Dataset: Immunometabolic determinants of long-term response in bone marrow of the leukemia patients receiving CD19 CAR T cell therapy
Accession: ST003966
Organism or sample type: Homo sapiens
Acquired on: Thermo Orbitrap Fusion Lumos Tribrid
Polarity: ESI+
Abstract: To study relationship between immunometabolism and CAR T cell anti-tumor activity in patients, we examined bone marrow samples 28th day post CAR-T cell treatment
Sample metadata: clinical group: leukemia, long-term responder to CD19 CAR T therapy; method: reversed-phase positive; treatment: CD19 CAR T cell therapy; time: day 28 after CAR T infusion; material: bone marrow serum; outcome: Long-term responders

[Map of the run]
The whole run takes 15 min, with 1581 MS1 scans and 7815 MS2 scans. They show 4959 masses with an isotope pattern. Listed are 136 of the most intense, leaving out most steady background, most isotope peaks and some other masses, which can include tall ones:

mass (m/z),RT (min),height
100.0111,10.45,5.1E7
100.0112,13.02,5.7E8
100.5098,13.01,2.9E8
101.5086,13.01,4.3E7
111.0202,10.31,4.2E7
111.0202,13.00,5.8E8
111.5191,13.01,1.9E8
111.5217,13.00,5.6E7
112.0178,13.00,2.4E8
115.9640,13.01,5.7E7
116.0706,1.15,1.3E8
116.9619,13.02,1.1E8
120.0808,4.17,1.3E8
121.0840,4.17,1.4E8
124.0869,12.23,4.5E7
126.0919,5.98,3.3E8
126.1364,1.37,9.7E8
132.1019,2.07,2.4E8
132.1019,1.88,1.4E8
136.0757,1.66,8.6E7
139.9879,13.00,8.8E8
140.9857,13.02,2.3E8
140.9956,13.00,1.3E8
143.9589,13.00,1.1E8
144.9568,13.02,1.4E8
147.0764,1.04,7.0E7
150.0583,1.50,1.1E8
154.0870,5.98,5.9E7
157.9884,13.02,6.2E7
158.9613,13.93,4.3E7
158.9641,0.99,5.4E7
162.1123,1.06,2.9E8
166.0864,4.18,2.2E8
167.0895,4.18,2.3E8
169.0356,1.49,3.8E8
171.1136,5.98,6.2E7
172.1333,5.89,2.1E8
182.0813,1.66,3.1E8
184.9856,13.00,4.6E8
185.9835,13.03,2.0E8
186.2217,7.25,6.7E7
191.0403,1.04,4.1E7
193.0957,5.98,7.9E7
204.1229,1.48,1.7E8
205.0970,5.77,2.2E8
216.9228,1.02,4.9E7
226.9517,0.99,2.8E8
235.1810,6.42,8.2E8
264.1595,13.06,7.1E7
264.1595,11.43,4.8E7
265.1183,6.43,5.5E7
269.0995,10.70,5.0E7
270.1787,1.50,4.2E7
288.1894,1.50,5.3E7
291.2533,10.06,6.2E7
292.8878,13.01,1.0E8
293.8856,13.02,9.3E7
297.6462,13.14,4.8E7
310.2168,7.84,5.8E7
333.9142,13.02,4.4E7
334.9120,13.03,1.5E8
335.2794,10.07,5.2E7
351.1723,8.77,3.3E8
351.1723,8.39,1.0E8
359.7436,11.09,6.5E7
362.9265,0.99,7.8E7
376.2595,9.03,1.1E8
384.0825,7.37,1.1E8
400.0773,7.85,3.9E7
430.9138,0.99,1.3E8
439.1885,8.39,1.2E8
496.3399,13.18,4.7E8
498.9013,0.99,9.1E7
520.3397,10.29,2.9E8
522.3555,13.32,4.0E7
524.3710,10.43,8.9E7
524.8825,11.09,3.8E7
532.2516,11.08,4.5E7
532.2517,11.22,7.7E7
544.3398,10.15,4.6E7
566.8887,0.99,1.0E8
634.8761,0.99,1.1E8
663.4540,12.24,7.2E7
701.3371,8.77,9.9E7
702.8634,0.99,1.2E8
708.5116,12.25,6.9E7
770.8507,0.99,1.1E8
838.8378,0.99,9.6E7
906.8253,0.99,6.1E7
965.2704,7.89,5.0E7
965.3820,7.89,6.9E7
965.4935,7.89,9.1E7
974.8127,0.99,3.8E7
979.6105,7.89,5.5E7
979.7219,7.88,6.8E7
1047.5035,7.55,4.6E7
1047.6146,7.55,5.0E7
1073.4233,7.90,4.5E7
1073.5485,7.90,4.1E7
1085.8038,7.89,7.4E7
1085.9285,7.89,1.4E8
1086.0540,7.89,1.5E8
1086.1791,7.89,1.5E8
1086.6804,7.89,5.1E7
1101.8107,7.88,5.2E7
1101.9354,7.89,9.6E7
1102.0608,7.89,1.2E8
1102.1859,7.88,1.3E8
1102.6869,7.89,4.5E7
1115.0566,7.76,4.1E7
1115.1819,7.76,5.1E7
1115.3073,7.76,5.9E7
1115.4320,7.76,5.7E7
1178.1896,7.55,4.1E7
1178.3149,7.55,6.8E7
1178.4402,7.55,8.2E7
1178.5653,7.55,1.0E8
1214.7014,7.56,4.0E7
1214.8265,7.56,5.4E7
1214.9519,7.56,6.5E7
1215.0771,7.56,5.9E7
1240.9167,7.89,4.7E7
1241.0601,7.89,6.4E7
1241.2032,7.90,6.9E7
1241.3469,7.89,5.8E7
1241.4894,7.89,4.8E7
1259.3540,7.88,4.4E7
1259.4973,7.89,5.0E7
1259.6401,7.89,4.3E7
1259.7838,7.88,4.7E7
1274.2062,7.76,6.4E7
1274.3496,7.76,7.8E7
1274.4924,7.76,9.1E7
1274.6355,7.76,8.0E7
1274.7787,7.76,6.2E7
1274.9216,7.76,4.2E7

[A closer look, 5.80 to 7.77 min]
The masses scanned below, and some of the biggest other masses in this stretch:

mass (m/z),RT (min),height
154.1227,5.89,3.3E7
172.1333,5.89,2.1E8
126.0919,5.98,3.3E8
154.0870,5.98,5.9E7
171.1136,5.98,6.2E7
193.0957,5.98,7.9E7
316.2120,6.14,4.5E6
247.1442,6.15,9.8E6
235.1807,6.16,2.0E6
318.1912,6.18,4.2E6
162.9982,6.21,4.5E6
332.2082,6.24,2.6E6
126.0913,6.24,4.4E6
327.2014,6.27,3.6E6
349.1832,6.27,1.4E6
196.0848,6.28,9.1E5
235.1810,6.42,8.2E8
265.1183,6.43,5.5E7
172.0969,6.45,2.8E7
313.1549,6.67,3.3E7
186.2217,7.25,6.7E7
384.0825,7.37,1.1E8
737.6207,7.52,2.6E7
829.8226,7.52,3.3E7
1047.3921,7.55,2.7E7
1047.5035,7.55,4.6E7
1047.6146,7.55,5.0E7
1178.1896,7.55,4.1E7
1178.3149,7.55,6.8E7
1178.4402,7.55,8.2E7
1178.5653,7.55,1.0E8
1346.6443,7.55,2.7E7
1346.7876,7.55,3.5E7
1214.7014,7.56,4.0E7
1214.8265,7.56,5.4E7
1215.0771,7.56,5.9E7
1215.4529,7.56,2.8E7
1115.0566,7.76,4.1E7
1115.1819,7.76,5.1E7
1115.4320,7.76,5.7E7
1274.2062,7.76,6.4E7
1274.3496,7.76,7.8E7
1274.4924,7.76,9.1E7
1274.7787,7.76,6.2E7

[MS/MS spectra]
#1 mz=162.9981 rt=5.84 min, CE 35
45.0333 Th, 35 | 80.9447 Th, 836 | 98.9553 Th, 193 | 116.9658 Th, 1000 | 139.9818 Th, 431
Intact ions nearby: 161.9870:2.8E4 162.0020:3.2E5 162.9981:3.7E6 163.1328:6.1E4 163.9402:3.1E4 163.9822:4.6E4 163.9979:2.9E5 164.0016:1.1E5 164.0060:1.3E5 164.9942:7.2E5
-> Reads as inorganic or metal-containing ion.

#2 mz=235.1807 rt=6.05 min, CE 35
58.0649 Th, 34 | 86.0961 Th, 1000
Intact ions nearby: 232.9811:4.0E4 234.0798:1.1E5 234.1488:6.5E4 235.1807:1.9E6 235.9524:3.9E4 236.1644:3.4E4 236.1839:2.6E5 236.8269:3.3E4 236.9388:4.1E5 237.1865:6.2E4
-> Ion C14H23N2O+, likely [M+H]+ of C14H22N2O; structure open.
Fragment ions: m/z 86.0961 C5H12N+

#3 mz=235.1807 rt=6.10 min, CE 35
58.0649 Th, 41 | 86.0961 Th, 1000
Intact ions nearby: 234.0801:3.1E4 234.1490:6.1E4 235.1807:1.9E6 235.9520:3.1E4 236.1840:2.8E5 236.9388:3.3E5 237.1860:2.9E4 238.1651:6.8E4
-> Ion C14H23N2O+, likely [M+H]+ of C14H22N2O; structure open.
Fragment ions: m/z 86.0961 C5H12N+ | m/z 58.0649 C3H8N+

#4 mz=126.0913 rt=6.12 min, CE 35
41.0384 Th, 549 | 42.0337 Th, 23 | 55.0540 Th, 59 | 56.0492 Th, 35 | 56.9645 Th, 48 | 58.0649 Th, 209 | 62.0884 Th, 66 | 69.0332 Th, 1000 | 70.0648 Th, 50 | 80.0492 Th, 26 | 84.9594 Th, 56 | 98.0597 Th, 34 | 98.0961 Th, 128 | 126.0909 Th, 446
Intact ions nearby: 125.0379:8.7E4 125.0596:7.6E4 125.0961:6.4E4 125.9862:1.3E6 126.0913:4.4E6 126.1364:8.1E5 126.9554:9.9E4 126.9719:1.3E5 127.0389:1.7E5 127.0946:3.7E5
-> Ion formula C7H12NO+; adduct and structure open. Possibly formed in the source.
Fragment ions: m/z 126.0909 C7H12NO+ (precursor) | m/z 98.0961 C6H12N+ loss of CO | m/z 70.0648 C4H8N+ loss of C3H4O | m/z 69.0332 C4H5O+ loss of C3H7N | m/z 58.0649 C3H8N+ loss of C4H4O | m/z 55.0540 C4H7+ loss of C3H5NO | m/z 41.0384 C3H5+ loss of C4H7NO

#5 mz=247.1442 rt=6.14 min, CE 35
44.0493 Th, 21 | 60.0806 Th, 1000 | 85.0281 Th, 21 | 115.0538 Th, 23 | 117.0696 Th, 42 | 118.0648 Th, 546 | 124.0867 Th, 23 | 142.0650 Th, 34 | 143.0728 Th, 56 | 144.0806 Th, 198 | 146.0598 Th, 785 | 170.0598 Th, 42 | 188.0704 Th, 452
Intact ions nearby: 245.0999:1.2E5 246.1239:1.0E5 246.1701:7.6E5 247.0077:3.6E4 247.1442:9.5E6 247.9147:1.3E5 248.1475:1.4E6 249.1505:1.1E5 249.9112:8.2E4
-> Hypaphorine, C14H18N2O2, [M+H]+, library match (level 2). SMILES [O-]C(=O)C(Cc1c[nH]c2ccccc12)[N+](C)(C)C.
Fragment ions: m/z 188.0704 C11H10NO2+ loss of C3H9N | m/z 170.0598 C11H8NO+ | m/z 146.0598 C9H8NO+ | m/z 144.0806 C10H10N+ | m/z 142.0650 C10H8N+ | m/z 118.0648 C8H8N+ | m/z 117.0696 C9H9+ | m/z 115.0538 C9H7+ | m/z 60.0806 C3H10N+ protonated trimethylamine

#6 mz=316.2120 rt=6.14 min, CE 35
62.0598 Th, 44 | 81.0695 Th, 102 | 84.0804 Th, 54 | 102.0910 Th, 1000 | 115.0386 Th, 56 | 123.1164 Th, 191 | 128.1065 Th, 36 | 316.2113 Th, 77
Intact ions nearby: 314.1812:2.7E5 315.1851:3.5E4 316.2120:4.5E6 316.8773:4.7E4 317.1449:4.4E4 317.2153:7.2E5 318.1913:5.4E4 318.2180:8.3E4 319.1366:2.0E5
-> Ion C16H30NO5+, likely [M+H]+ of C16H29NO5; structure open. Likely class: Fatty Acyls.
Structure candidates for C16H29NO5 [M+H]+, most likely first: COC(=O)CCC(=O)OCCN1C(C)(C)CC(O)CC1(C)C (6%) | CC1(C)CC(OC(=O)CCCC(=O)O)CC(C)(C)N1CCO (in silico) (3%) | COC(=O)CCC(=O)OC1CC(C)(C)N(CCO)C(C)(C)C1 (in silico) (3%) | something else (88%)
Fragment ions: m/z 316.2113 C16H30NO5+ (precursor) | m/z 123.1164 C9H15+ | m/z 115.0386 C5H7O3+ | m/z 102.0910 C5H12NO+ | m/z 84.0804 C5H10N+ | m/z 81.0695 C6H9+ | m/z 62.0598 C2H8NO+

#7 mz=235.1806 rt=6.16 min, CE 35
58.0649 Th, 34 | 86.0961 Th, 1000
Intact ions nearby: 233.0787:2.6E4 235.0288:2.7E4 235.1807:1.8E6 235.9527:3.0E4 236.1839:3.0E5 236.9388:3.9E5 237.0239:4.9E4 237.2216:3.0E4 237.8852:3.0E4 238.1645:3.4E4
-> Ion C14H23N2O+, likely [M+H]+ of C14H22N2O; structure open.
Fragment ions: m/z 86.0961 C5H12N+

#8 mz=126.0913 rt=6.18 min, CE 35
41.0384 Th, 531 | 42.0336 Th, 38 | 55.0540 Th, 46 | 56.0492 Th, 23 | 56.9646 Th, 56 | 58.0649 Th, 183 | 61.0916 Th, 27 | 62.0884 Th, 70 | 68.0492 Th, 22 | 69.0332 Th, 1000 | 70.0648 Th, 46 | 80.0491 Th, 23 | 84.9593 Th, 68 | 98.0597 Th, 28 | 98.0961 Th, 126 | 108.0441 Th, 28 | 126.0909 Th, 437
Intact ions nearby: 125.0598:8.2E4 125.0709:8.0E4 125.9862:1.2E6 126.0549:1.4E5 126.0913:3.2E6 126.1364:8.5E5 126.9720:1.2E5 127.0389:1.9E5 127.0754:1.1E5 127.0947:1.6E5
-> Ion formula C7H12NO+; adduct and structure open.
Fragment ions: m/z 126.0909 C7H12NO+ (precursor) | m/z 98.0961 C6H12N+ loss of CO | m/z 70.0648 C4H8N+ loss of C3H4O | m/z 69.0332 C4H5O+ loss of C3H7N | m/z 58.0649 C3H8N+ loss of C4H4O | m/z 55.0540 C4H7+ loss of C3H5NO | m/z 41.0384 C3H5+ loss of C4H7NO

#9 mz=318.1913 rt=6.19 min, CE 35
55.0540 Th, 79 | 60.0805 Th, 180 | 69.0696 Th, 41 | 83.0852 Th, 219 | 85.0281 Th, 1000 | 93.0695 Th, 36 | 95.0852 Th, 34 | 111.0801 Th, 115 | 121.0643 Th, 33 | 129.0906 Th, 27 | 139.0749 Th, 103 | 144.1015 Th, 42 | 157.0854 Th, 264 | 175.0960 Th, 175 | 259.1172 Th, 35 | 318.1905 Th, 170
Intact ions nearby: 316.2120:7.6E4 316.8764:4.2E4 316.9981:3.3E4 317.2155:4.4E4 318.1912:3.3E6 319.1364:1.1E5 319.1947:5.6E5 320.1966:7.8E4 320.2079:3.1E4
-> Probably CAR 8:1;O2, C15H27NO6, as [M+H]+.
Fragment ions: m/z 318.1905 C15H28NO6+ (precursor) | m/z 175.0960 C8H15O4+ | m/z 157.0854 C8H13O3+ | m/z 144.1015 C7H14NO2+ | m/z 139.0749 C8H11O2+ | m/z 111.0801 C7H11O+ | m/z 85.0281 C4H5O2+ | m/z 83.0852 C6H11+ | m/z 69.0696 C5H9+ | m/z 60.0805 C3H10N+ | m/z 55.0540 C4H7+

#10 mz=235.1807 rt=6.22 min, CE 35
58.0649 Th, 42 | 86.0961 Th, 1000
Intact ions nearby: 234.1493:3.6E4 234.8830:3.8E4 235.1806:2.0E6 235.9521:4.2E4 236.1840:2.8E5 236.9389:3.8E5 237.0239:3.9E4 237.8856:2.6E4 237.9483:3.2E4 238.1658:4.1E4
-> Ion C14H23N2O+, likely [M+H]+ of C14H22N2O; structure open.
Fragment ions: m/z 86.0961 C5H12N+ | m/z 58.0649 C3H8N+

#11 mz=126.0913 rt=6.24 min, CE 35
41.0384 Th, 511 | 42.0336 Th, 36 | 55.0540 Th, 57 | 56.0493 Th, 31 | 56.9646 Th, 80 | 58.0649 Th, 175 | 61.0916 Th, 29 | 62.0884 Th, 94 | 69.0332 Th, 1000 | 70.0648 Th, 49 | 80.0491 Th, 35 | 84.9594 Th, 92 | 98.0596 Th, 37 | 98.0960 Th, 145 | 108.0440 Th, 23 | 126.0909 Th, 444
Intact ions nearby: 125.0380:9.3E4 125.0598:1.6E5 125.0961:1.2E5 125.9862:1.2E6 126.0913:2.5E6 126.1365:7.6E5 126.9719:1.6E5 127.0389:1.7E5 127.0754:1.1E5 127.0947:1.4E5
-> Ion formula C7H12NO+; adduct and structure open.
Fragment ions: m/z 126.0909 C7H12NO+ (precursor) | m/z 98.0960 C6H12N+ loss of CO | m/z 70.0648 C4H8N+ loss of C3H4O | m/z 69.0332 C4H5O+ loss of C3H7N | m/z 58.0649 C3H8N+ loss of C4H4O | m/z 55.0540 C4H7+ loss of C3H5NO | m/z 41.0384 C3H5+ loss of C4H7NO

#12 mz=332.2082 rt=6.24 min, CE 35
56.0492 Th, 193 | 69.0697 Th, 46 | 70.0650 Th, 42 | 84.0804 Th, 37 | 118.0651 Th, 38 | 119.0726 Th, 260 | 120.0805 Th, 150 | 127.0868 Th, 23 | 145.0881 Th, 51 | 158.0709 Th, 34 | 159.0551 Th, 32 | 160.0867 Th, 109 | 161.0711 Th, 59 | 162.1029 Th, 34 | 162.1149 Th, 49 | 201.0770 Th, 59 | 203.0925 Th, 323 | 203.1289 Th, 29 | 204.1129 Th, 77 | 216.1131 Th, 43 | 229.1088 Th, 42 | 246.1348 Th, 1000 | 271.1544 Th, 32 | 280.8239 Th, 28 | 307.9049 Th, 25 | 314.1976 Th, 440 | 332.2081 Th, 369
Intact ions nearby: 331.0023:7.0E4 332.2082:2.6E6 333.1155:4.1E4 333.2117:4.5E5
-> [M+H]+ of C17H25N5O2; a weak lead is CCC(C(C)O)n1ncn(-c2ccc(N3CCNCC3)cc2)c1=O or something close to it.
Structure candidates for C17H25N5O2 [M+H]+, most likely first: CCC(C(C)O)n1ncn(-c2ccc(N3CCNCC3)cc2)c1=O (18%) | CCC(O)C(C)n1ncn(-c2ccc(N3CCNCC3)cc2)c1=O (13%) | something else (69%)
Fragment ions: m/z 332.2081 C17H26N5O2+ (precursor) | m/z 246.1348 C12H16N5O+ loss of C5H10O | m/z 216.1131 C12H14N3O+ | m/z 204.1129 C11H14N3O+ | m/z 203.0925 C10H11N4O+ | m/z 201.0770 C10H9N4O+ | m/z 161.0711 C9H9N2O+ | m/z 160.0867 C9H10N3+ | m/z 120.0805 C8H10N+ | m/z 119.0726 C8H9N+• | m/z 70.0650 C4H8N+ | m/z 69.0697 C5H9+ | m/z 56.0492 C3H6N+

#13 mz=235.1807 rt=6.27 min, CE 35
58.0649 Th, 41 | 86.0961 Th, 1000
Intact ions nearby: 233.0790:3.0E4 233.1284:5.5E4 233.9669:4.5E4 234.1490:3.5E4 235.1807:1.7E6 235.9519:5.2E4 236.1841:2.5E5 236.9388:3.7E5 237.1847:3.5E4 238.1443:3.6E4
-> Ion C14H23N2O+, likely [M+H]+ of C14H22N2O; structure open.
Fragment ions: m/z 86.0961 C5H12N+ | m/z 58.0649 C3H8N+

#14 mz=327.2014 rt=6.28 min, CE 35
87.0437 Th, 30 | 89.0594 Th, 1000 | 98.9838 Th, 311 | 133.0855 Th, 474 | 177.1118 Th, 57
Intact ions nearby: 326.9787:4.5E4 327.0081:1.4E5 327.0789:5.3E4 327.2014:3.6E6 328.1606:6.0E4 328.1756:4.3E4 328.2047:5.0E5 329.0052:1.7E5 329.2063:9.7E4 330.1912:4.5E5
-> [M+H]+ of C14H30O8: heptaethylene glycol, OCCOCCOCCOCCOCCOCCOCCO, or an isomer much like it.
Structure candidates for C14H30O8 [M+H]+, most likely first: heptaethylene glycol, OCCOCCOCCOCCOCCOCCOCCO (48%) | something else (52%)
Fragment ions: m/z 177.1118 C8H17O4+ | m/z 133.0855 C6H13O3+ | m/z 89.0594 C4H9O2+

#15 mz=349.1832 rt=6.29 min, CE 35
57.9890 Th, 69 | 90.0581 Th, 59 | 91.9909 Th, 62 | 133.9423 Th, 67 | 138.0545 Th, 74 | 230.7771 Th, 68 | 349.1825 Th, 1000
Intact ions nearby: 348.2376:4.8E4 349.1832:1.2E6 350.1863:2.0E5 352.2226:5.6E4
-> Comes out with scan 14, and the two masses fit one molecule, C14H30O8, as [M+H]+ there and [M+Na]+ here. The ion is then C14H30NaO8+.

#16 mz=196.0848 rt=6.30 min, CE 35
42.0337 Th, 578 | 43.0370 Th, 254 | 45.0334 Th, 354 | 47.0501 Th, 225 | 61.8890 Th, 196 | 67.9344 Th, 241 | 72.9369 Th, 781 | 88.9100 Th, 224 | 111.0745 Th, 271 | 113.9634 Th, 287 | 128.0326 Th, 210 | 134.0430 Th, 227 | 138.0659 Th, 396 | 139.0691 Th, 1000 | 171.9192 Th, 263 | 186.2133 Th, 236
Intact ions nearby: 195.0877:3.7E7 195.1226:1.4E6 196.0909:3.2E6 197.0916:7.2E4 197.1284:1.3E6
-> By mass alone: 45.0334 C2H5O+, 42.0337 C2H4N+. Formula: undetermined. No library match. The spectrum may be mixed.

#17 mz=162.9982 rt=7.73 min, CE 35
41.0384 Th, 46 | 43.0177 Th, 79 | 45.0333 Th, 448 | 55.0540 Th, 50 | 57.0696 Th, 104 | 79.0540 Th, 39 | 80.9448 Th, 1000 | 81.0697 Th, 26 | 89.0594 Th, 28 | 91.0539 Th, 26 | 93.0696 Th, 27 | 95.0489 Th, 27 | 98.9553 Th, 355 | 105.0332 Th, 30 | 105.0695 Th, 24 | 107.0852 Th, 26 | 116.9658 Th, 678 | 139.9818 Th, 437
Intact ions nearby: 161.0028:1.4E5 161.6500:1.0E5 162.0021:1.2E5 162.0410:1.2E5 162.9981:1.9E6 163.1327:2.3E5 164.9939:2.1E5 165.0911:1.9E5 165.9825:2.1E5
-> Reads as inorganic or metal-containing ion.

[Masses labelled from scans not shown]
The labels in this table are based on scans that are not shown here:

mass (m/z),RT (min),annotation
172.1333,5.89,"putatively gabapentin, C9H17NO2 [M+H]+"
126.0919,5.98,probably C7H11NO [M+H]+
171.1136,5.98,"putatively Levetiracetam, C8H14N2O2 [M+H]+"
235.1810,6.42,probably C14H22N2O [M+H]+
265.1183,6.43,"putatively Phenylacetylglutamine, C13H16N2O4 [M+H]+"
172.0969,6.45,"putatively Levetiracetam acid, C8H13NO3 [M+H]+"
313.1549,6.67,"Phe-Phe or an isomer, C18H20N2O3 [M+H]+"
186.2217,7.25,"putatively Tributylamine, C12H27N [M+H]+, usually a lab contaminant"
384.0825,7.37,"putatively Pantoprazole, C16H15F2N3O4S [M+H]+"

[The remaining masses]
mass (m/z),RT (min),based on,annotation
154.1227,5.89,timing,probably [M+H-H2O]+ of the molecule that gives 172.1333 (putatively gabapentin)
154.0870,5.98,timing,probably [M+H-NH3]+ of the molecule that gives 171.1136 (putatively Levetiracetam)
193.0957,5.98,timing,probably [M+Na]+ of the molecule that gives 171.1136 (putatively Levetiracetam)
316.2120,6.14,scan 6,probably C16H29NO5 [M+H]+
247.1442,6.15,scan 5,"putatively Hypaphorine, C14H18N2O2 [M+H]+"
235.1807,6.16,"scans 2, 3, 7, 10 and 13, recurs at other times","probably C14H22N2O [M+H]+ (perhaps background, or a peak's tail)"
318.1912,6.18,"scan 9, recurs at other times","likely CAR 8:1;O2, C15H27NO6 [M+H]+ (perhaps background, or a peak's tail)"
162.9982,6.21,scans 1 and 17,probably an inorganic or metal-containing ion
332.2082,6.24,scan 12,"tentatively CCC(C(C)O)n1ncn(-c2ccc(N3CCNCC3)cc2)c1=O or an isomer, C17H25N5O2 [M+H]+"
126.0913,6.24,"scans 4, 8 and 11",C7H12NO+
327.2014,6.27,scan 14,"heptaethylene glycol or an isomer, C14H30O8 [M+H]+, usually a lab contaminant"
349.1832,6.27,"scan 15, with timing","probably [M+Na]+ of the molecule that gives 327.2014 (heptaethylene glycol or an isomer), usually a lab contaminant"
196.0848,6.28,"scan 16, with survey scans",probably an isotope peak of 195.0877
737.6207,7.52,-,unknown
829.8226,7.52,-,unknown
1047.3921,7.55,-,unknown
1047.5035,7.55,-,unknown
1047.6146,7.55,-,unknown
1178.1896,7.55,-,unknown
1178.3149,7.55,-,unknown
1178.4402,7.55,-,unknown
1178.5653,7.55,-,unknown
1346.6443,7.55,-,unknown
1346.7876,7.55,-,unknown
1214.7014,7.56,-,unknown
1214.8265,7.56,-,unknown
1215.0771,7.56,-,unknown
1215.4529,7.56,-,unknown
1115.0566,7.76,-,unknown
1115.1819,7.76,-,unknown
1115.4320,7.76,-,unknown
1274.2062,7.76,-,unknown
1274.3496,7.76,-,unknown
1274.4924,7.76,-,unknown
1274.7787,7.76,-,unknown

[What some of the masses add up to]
- At 5.89 min, 2 masses probably come from one molecule, putatively gabapentin (C9H17NO2): 172.1333 [M+H]+ and 154.1227 [M+H-H2O]+.
- At 5.98 min, 3 masses probably come from one molecule, putatively Levetiracetam (C8H14N2O2): 171.1136 [M+H]+, 193.0957 [M+Na]+ and 154.0870 [M+H-NH3]+.
- At 6.27 min, 2 masses probably come from one molecule, heptaethylene glycol or an isomer (C14H30O8), usually a lab contaminant: 327.2014 [M+H]+ and 349.1832 [M+Na]+.